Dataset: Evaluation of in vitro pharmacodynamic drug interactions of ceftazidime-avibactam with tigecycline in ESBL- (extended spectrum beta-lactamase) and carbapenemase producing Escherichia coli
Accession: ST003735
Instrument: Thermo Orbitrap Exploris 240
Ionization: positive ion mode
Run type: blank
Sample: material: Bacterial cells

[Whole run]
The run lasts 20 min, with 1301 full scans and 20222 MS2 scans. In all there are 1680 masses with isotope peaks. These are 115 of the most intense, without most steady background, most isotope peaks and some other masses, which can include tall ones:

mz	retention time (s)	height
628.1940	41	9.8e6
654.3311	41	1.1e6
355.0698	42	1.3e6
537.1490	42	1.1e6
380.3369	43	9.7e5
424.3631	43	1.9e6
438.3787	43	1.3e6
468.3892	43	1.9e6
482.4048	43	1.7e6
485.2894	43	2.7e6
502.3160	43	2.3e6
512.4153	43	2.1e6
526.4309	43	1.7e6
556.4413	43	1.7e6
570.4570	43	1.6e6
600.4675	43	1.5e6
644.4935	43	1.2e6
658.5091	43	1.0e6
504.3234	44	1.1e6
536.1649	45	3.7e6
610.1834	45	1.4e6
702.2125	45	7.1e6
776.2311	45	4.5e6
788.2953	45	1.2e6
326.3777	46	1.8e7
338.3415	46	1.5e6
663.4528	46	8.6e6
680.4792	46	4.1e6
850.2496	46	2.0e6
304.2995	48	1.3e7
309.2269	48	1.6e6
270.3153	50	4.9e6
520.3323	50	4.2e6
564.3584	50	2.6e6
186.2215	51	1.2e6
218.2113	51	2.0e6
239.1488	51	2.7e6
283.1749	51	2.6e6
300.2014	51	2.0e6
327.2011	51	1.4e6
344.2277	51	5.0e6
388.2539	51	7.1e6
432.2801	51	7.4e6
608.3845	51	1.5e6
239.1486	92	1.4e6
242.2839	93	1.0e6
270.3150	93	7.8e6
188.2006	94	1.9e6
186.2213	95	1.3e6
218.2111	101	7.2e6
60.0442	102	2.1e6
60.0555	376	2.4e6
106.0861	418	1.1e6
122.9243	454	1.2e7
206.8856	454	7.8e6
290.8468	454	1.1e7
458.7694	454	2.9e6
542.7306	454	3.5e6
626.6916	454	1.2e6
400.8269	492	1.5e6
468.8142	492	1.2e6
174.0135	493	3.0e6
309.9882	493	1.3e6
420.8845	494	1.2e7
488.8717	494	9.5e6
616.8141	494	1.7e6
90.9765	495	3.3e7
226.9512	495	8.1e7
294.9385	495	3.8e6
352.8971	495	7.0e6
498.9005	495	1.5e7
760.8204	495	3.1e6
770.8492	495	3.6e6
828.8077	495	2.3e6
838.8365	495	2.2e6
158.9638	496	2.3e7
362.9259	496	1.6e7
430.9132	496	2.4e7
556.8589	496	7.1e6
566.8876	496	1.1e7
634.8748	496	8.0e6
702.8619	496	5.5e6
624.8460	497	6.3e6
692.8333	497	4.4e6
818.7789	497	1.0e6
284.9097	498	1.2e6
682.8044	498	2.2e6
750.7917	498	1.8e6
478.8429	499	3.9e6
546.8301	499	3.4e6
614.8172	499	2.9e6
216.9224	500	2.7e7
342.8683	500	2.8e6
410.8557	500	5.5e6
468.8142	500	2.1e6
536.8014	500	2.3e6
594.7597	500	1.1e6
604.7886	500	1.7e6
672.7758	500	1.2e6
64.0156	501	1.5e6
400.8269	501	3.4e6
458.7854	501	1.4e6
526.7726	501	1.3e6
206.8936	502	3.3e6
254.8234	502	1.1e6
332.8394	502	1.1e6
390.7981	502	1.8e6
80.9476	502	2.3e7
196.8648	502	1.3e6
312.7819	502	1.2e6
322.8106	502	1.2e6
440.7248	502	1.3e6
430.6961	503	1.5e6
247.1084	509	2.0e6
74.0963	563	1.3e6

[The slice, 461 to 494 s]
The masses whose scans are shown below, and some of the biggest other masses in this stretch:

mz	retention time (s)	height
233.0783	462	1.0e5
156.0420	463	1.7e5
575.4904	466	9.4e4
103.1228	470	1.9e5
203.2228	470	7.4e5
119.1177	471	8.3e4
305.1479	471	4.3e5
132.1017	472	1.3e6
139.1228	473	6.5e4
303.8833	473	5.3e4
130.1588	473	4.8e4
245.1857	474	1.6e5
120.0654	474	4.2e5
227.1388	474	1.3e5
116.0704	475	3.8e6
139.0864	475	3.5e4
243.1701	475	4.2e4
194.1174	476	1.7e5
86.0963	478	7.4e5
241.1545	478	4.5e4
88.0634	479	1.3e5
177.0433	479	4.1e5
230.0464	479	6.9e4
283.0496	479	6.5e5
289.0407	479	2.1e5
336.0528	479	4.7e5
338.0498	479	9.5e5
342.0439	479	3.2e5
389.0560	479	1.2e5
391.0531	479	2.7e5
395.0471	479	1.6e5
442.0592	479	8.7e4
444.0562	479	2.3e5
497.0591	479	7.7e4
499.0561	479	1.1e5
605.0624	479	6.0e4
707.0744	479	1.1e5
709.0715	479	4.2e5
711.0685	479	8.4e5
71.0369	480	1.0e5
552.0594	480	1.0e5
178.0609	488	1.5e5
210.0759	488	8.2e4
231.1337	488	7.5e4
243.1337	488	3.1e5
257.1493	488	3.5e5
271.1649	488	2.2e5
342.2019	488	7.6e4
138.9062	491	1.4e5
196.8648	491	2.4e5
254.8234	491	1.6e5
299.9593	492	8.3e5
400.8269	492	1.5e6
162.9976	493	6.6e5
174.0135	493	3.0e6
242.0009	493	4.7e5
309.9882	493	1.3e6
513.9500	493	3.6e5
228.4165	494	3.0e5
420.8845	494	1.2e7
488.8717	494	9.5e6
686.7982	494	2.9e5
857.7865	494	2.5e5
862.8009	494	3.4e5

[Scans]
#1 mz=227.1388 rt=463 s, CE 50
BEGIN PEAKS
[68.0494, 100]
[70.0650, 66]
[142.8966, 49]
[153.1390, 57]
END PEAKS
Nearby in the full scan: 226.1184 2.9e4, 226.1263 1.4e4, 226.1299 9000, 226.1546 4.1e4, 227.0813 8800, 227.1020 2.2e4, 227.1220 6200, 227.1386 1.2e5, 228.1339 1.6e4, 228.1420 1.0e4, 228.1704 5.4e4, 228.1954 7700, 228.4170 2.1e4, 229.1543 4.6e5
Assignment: Best ion formula, uncertain: C11H19N2O3+.
Assigned peaks: 68.0494 C4H6N+; 70.0650 C4H8N+; 153.1390 C9H17N2+

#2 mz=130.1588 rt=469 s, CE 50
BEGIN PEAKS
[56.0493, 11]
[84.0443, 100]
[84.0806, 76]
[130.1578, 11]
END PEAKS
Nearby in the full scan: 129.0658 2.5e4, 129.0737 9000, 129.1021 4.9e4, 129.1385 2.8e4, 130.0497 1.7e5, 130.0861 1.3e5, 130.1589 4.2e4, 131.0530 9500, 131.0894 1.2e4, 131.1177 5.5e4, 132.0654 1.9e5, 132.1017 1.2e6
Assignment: Best ion formula, uncertain: C8H20N+. This spectrum alone may not be enough to confirm it. Some main peaks are unassigned, so the spectrum may be mixed. The spectrum may be mixed.

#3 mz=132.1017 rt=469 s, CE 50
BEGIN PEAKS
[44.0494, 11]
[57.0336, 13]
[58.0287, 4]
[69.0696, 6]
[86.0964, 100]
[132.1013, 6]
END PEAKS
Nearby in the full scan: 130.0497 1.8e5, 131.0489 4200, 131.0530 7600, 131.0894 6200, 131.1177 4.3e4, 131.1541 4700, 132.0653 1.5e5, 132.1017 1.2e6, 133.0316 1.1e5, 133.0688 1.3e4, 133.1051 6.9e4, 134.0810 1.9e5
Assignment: [M+H]+ of C6H13NO2; probably Leucine, CC(C)CC(N)C(=O)O or a near isomer. Likely class: Carboxylic acids and derivatives.
Assigned peaks: 44.0494 C2H6N+; 57.0336 C3H5O+; 58.0287 C2H4NO+; 69.0696 C5H9+; 86.0964 C5H12N+; 132.1013 C6H14NO2+ precursor

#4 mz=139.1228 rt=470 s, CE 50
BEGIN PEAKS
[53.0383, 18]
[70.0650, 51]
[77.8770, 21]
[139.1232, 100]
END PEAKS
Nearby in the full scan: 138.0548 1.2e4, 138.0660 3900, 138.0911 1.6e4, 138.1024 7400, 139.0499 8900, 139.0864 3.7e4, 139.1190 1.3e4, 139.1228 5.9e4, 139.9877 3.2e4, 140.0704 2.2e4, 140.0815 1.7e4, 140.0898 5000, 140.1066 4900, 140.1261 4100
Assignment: Composition C8H15N2+; not identified further.
Assigned peaks: 53.0383 C4H5+; 70.0650 C4H8N+; 139.1232 C8H15N2+ precursor

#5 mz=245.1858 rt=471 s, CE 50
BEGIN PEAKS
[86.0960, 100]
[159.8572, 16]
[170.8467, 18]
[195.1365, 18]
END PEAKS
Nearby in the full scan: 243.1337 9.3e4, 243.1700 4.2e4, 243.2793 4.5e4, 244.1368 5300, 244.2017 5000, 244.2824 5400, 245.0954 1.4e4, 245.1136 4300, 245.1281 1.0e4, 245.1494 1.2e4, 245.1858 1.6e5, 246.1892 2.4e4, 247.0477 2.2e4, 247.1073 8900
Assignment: Best ion formula, uncertain: C12H25N2O3+.
Candidates for C12H24N2O3 [M+H]+, with the chance of each: Leucylleucine, CC(C)CC(N)C(=O)NC(CC(C)C)C(=O)O 0.26; none of these 0.74
Assigned peaks: 86.0960 C5H12N+

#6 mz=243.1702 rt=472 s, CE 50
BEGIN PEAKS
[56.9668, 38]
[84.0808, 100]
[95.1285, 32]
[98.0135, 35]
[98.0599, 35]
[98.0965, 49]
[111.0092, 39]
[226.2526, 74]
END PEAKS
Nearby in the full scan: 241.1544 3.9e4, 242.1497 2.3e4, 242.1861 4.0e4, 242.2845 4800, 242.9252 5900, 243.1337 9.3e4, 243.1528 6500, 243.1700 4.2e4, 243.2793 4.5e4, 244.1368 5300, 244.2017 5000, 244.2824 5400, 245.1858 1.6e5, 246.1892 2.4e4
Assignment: Composition C12H23N2O3+; not identified further. This scan alone may not settle the call. Some main peaks are unassigned, so the spectrum may be mixed. The spectrum may be mixed.

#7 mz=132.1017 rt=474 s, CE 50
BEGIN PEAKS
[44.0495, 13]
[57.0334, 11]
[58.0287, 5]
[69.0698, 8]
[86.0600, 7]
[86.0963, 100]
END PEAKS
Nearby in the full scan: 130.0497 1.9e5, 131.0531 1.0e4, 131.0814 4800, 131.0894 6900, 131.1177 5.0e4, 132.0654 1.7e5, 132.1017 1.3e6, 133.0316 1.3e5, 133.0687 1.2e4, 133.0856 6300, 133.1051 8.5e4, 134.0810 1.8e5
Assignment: [M+H]+ of C6H13NO2; probably Leucine, CC(C)CC(N)C(=O)O or a near isomer.
Assigned peaks: 44.0495 C2H6N+; 57.0334 C3H5O+; 58.0287 C2H4NO+; 69.0698 C5H9+; 86.0600 C4H8NO+; 86.0963 C5H12N+

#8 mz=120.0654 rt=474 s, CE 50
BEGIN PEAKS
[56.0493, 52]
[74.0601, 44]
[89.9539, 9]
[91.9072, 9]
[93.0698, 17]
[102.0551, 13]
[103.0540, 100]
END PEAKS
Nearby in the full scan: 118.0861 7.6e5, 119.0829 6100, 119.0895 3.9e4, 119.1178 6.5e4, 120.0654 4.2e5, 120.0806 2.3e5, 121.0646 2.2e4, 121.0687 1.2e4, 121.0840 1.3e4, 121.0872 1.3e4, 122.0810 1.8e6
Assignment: Composition C4H10NO3+; not identified further.

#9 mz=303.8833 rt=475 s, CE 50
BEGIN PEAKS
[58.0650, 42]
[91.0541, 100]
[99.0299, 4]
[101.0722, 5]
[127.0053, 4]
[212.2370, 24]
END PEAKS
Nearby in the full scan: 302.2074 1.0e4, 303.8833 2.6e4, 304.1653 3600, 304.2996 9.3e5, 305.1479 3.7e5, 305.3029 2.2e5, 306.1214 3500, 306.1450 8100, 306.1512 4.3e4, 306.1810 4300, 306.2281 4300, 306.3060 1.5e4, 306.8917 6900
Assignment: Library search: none. Formula: undetermined. The spectrum may be mixed.

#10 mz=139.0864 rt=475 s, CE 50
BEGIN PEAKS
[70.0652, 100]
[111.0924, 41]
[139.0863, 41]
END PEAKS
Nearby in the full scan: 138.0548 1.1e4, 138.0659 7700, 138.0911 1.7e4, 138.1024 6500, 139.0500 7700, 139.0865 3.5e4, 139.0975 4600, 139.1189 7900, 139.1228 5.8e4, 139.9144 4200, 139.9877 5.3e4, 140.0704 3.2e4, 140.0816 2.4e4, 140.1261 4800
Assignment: Composition C7H11N2O+; not identified further. Another ion of the same compound would help confirm this.
Assigned peaks: 70.0652 C4H8N+; 111.0924 C6H11N2+; 139.0863 C7H11N2O+ precursor

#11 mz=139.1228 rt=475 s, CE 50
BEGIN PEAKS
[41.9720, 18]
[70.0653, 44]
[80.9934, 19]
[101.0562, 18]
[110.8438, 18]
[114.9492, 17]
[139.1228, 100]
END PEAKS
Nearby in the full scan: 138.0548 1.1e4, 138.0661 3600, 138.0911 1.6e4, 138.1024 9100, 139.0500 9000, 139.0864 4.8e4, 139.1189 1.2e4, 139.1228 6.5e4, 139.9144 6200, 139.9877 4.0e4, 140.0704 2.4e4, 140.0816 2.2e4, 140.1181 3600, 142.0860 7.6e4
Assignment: Best ion formula, uncertain: C8H15N2+. The spectrum may be mixed.

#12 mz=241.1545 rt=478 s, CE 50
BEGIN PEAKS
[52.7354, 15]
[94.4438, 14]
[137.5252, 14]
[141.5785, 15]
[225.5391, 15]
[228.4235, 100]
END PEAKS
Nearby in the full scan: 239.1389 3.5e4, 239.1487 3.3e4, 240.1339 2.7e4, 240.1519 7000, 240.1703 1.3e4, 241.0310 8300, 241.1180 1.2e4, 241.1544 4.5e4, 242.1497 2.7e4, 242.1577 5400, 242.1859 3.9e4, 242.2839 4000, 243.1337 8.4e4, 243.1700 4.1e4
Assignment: Composition C12H21N2O3+; not identified further. This scan alone may not settle the call. Some main peaks are unassigned, so the spectrum may be mixed.

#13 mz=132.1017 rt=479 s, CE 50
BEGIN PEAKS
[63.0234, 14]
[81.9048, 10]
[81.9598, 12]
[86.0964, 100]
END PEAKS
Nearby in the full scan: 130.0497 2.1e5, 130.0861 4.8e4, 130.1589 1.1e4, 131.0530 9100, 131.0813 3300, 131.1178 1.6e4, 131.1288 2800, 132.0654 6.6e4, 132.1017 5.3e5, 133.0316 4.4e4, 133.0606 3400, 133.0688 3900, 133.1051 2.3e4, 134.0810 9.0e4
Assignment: C6H14NO2+; most likely C6H13NO2 as [M+H]+. No structure assigned. Likely class: Carboxylic acids and derivatives.
Candidates for C6H13NO2 [M+H]+, with the chance of each: Isoleucine, CCC(C)C(N)C(=O)O 0.26; Leucine, CC(C)CC(N)C(=O)O 0.04; none of these 0.70
Assigned peaks: 63.0234 C5H3+; 86.0964 C5H12N+

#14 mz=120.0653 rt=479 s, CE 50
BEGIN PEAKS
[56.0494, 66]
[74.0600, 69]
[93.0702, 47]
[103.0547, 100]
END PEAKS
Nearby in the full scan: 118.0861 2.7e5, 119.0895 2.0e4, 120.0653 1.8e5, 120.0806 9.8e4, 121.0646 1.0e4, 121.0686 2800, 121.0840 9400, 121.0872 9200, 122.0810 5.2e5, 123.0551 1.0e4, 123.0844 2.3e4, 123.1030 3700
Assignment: Composition C4H10NO3+; not identified further.

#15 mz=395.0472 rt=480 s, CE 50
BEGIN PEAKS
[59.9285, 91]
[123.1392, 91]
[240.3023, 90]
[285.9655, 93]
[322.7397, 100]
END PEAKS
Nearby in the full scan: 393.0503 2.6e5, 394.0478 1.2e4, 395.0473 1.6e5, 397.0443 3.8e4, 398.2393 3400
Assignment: Likely inorganic or metal-containing ion.

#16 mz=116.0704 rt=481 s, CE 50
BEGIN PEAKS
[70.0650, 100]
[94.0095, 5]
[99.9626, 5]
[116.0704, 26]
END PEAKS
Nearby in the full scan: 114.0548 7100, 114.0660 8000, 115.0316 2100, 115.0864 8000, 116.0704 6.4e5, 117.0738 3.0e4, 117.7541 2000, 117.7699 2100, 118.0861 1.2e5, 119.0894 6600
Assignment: C5H10NO2+; most likely C5H9NO2 as [M+H]+. No structure assigned. Likely class: Carboxylic acids and derivatives.
Candidates for C5H9NO2 [M+H]+, with the chance of each: Proline, O=C(O)C1CCCN1 0.26; Allylglycine, C=CCC(N)C(=O)O 0.03; none of these 0.71
Assigned peaks: 70.0650 C4H8N+; 116.0704 C5H10NO2+ precursor

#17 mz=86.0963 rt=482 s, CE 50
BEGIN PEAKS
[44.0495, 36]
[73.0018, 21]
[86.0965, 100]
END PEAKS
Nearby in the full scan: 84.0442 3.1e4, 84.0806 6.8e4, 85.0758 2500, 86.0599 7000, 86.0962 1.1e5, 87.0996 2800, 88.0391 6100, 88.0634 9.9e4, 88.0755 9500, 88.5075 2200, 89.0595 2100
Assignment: Composition C5H12N+; not identified further. This scan alone may not settle the call.
Candidates for C5H11N [M+H]+, with the chance of each: pentan-2-imine, CCCC(C)=N 0.12; 2-methylbutan-1-imine, CCC(C)C=N 0.03; none of these 0.85
Assigned peaks: 44.0495 C2H6N+; 86.0965 C5H12N+ precursor

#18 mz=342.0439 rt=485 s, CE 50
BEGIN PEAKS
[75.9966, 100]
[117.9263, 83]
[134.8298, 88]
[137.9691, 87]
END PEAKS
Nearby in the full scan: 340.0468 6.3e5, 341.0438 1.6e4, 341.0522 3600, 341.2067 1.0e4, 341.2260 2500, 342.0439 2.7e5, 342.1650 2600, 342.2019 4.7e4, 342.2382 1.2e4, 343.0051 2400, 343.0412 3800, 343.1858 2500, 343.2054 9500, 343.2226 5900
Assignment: Likely inorganic or metal-containing ion.

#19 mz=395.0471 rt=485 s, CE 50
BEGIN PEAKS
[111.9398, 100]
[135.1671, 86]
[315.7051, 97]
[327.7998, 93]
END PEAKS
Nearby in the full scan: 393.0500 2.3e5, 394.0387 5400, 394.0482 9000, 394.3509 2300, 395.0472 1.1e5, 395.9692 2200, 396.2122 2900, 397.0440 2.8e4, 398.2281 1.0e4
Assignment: Likely inorganic or metal-containing ion.

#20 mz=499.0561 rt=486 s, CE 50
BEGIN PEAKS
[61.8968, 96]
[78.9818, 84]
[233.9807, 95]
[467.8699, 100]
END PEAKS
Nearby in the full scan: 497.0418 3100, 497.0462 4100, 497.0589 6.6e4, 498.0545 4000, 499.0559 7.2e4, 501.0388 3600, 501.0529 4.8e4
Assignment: Likely inorganic or metal-containing ion.

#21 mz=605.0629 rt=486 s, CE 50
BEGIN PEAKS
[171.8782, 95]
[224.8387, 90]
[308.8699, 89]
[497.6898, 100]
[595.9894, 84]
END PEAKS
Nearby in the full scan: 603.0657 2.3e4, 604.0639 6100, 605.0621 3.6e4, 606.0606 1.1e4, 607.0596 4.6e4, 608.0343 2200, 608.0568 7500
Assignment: Likely inorganic or metal-containing ion.

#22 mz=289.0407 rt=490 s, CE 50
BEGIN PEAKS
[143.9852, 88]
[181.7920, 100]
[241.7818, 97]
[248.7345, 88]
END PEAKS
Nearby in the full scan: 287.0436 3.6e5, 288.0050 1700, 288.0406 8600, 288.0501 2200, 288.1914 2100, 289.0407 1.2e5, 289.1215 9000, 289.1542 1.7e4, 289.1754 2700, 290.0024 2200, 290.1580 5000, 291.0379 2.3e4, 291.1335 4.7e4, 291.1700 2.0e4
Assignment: Likely inorganic or metal-containing ion.

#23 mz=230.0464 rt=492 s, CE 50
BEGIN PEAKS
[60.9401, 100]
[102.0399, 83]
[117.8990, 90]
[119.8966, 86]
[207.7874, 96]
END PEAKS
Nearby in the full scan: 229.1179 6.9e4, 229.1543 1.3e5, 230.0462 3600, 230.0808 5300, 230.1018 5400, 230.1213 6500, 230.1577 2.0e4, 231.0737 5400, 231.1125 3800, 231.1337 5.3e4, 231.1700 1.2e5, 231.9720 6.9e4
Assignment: Likely inorganic or metal-containing ion. The spectrum may be mixed.

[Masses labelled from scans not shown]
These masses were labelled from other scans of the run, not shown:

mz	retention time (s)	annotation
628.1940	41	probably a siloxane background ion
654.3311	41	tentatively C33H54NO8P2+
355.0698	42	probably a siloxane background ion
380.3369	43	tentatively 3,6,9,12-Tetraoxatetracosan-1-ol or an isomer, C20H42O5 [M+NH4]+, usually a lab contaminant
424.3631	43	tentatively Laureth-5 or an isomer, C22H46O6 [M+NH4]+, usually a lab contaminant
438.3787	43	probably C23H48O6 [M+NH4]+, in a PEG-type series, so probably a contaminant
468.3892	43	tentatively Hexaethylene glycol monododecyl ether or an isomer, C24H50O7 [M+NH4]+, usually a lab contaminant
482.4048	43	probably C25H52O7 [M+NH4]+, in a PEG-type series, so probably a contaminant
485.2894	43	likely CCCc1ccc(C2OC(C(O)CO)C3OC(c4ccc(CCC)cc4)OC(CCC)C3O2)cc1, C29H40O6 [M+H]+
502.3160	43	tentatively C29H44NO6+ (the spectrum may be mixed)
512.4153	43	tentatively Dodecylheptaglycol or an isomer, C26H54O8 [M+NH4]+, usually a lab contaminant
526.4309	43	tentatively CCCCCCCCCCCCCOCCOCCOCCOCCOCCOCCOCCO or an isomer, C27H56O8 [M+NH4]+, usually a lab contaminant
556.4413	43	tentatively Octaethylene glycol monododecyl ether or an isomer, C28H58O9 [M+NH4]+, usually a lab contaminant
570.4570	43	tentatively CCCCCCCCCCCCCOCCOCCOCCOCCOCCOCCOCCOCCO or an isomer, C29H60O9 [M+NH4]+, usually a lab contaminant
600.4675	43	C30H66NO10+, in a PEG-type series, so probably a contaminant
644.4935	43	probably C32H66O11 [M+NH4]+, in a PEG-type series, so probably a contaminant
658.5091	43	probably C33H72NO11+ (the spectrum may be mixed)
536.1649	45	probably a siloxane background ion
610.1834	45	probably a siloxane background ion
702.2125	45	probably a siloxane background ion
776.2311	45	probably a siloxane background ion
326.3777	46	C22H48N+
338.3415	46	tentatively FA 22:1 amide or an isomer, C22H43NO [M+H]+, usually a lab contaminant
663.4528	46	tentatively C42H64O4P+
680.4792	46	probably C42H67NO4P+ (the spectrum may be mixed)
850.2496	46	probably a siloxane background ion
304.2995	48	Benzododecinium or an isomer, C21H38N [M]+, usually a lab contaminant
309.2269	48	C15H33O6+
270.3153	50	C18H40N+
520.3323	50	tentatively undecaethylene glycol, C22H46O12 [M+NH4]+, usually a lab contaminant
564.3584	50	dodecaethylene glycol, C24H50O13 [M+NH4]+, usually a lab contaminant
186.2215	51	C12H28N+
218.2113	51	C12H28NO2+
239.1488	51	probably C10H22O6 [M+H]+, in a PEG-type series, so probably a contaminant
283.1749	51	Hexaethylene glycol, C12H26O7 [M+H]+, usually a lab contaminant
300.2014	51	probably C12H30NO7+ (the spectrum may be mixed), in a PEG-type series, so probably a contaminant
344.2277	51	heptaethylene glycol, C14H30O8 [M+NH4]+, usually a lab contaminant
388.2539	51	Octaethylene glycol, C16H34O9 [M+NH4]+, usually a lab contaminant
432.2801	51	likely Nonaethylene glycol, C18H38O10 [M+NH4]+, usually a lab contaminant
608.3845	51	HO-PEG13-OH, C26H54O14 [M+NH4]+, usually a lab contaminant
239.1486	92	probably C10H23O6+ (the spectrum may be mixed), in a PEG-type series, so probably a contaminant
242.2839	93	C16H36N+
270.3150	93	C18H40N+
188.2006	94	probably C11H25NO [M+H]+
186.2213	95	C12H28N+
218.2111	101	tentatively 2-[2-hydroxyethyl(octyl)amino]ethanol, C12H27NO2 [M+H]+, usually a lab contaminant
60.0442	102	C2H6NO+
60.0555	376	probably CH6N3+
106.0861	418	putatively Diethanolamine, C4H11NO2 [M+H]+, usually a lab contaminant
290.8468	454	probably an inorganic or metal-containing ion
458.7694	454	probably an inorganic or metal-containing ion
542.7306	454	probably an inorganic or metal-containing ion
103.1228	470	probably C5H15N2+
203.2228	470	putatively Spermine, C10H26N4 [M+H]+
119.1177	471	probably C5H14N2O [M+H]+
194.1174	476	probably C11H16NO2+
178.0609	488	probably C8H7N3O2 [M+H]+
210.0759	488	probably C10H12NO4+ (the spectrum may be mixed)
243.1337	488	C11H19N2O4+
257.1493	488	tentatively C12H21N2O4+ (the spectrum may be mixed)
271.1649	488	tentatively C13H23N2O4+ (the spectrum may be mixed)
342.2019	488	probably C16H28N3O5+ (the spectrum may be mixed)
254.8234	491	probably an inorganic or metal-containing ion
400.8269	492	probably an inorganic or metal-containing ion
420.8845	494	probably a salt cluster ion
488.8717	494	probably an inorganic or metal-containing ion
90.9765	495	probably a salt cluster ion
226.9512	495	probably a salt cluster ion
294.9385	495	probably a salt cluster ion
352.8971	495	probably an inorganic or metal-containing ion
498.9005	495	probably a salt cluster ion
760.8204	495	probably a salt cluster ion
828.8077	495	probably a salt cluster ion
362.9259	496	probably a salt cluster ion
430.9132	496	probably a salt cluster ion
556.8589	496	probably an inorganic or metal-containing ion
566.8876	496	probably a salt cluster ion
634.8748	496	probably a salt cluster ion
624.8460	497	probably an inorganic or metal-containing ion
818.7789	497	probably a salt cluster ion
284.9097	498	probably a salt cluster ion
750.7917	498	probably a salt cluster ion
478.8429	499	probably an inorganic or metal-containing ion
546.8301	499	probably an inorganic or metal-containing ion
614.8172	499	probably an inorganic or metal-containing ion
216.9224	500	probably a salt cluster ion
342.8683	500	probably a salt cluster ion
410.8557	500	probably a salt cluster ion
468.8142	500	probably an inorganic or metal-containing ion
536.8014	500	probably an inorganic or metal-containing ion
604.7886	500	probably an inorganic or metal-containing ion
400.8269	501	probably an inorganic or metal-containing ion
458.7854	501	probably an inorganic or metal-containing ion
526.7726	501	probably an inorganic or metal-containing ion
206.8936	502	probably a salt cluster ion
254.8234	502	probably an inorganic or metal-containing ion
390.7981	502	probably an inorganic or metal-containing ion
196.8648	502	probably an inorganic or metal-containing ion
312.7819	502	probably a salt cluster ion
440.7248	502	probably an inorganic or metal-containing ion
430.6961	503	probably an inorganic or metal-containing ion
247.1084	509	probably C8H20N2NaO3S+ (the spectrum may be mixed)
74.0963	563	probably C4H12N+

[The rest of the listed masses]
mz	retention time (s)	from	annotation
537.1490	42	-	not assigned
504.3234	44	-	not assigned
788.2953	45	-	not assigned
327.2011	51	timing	probably [M+H]+ of the molecule that gives 344.2277 (heptaethylene glycol), usually a lab contaminant
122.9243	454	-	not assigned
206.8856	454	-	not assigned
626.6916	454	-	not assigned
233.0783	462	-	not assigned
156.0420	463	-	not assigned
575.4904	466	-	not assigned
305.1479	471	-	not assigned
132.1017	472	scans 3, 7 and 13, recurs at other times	likely Leucine or an isomer, C6H13NO2 [M+H]+ (perhaps background, or a peak's tail)
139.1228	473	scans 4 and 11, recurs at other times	C8H15N2+ (perhaps background, or a peak's tail)
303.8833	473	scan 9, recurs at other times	not assigned (perhaps background, or a peak's tail)
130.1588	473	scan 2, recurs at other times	tentatively C8H20N+ (the spectrum may be mixed) (perhaps background, or a peak's tail)
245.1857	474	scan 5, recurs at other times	tentatively C12H25N2O3+ (perhaps background, or a peak's tail)
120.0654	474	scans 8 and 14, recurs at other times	probably C4H10NO3+ (perhaps background, or a peak's tail)
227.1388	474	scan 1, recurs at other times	tentatively C11H19N2O3+ (perhaps background, or a peak's tail)
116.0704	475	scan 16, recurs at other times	probably C5H9NO2 [M+H]+ (perhaps background, or a peak's tail)
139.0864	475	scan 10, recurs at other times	probably C7H11N2O+ (perhaps background, or a peak's tail)
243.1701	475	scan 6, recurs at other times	probably C12H23N2O3+ (the spectrum may be mixed) (perhaps background, or a peak's tail)
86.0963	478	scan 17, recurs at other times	probably C5H12N+ (perhaps background, or a peak's tail)
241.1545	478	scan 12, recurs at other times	probably C12H21N2O3+ (the spectrum may be mixed) (perhaps background, or a peak's tail)
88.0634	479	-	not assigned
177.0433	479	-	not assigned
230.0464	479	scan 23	probably an inorganic or metal-containing ion
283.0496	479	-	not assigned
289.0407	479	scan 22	probably an inorganic or metal-containing ion
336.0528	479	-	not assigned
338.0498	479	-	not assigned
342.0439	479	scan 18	probably an inorganic or metal-containing ion
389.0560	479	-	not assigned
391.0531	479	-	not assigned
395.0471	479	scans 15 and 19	probably an inorganic or metal-containing ion
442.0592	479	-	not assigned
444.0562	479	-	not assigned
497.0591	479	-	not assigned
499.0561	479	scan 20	probably an inorganic or metal-containing ion
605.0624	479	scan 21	probably an inorganic or metal-containing ion
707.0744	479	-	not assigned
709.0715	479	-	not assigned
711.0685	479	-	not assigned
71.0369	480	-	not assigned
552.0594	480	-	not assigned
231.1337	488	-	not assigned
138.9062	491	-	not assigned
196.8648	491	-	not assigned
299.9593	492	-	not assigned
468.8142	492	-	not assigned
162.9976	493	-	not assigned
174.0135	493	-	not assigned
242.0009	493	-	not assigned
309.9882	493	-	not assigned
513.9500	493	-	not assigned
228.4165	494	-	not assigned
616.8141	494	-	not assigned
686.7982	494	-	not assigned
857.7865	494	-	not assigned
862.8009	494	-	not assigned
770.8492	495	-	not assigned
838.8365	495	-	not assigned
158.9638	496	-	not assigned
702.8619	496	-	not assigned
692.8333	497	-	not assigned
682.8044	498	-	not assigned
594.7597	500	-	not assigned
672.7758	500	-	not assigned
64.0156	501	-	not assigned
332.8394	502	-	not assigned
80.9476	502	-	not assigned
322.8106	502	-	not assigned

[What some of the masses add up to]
- At 51 s, 2 masses probably come from one molecule, heptaethylene glycol (C14H30O8), usually a lab contaminant: 344.2277 [M+NH4]+ and 327.2011 [M+H]+.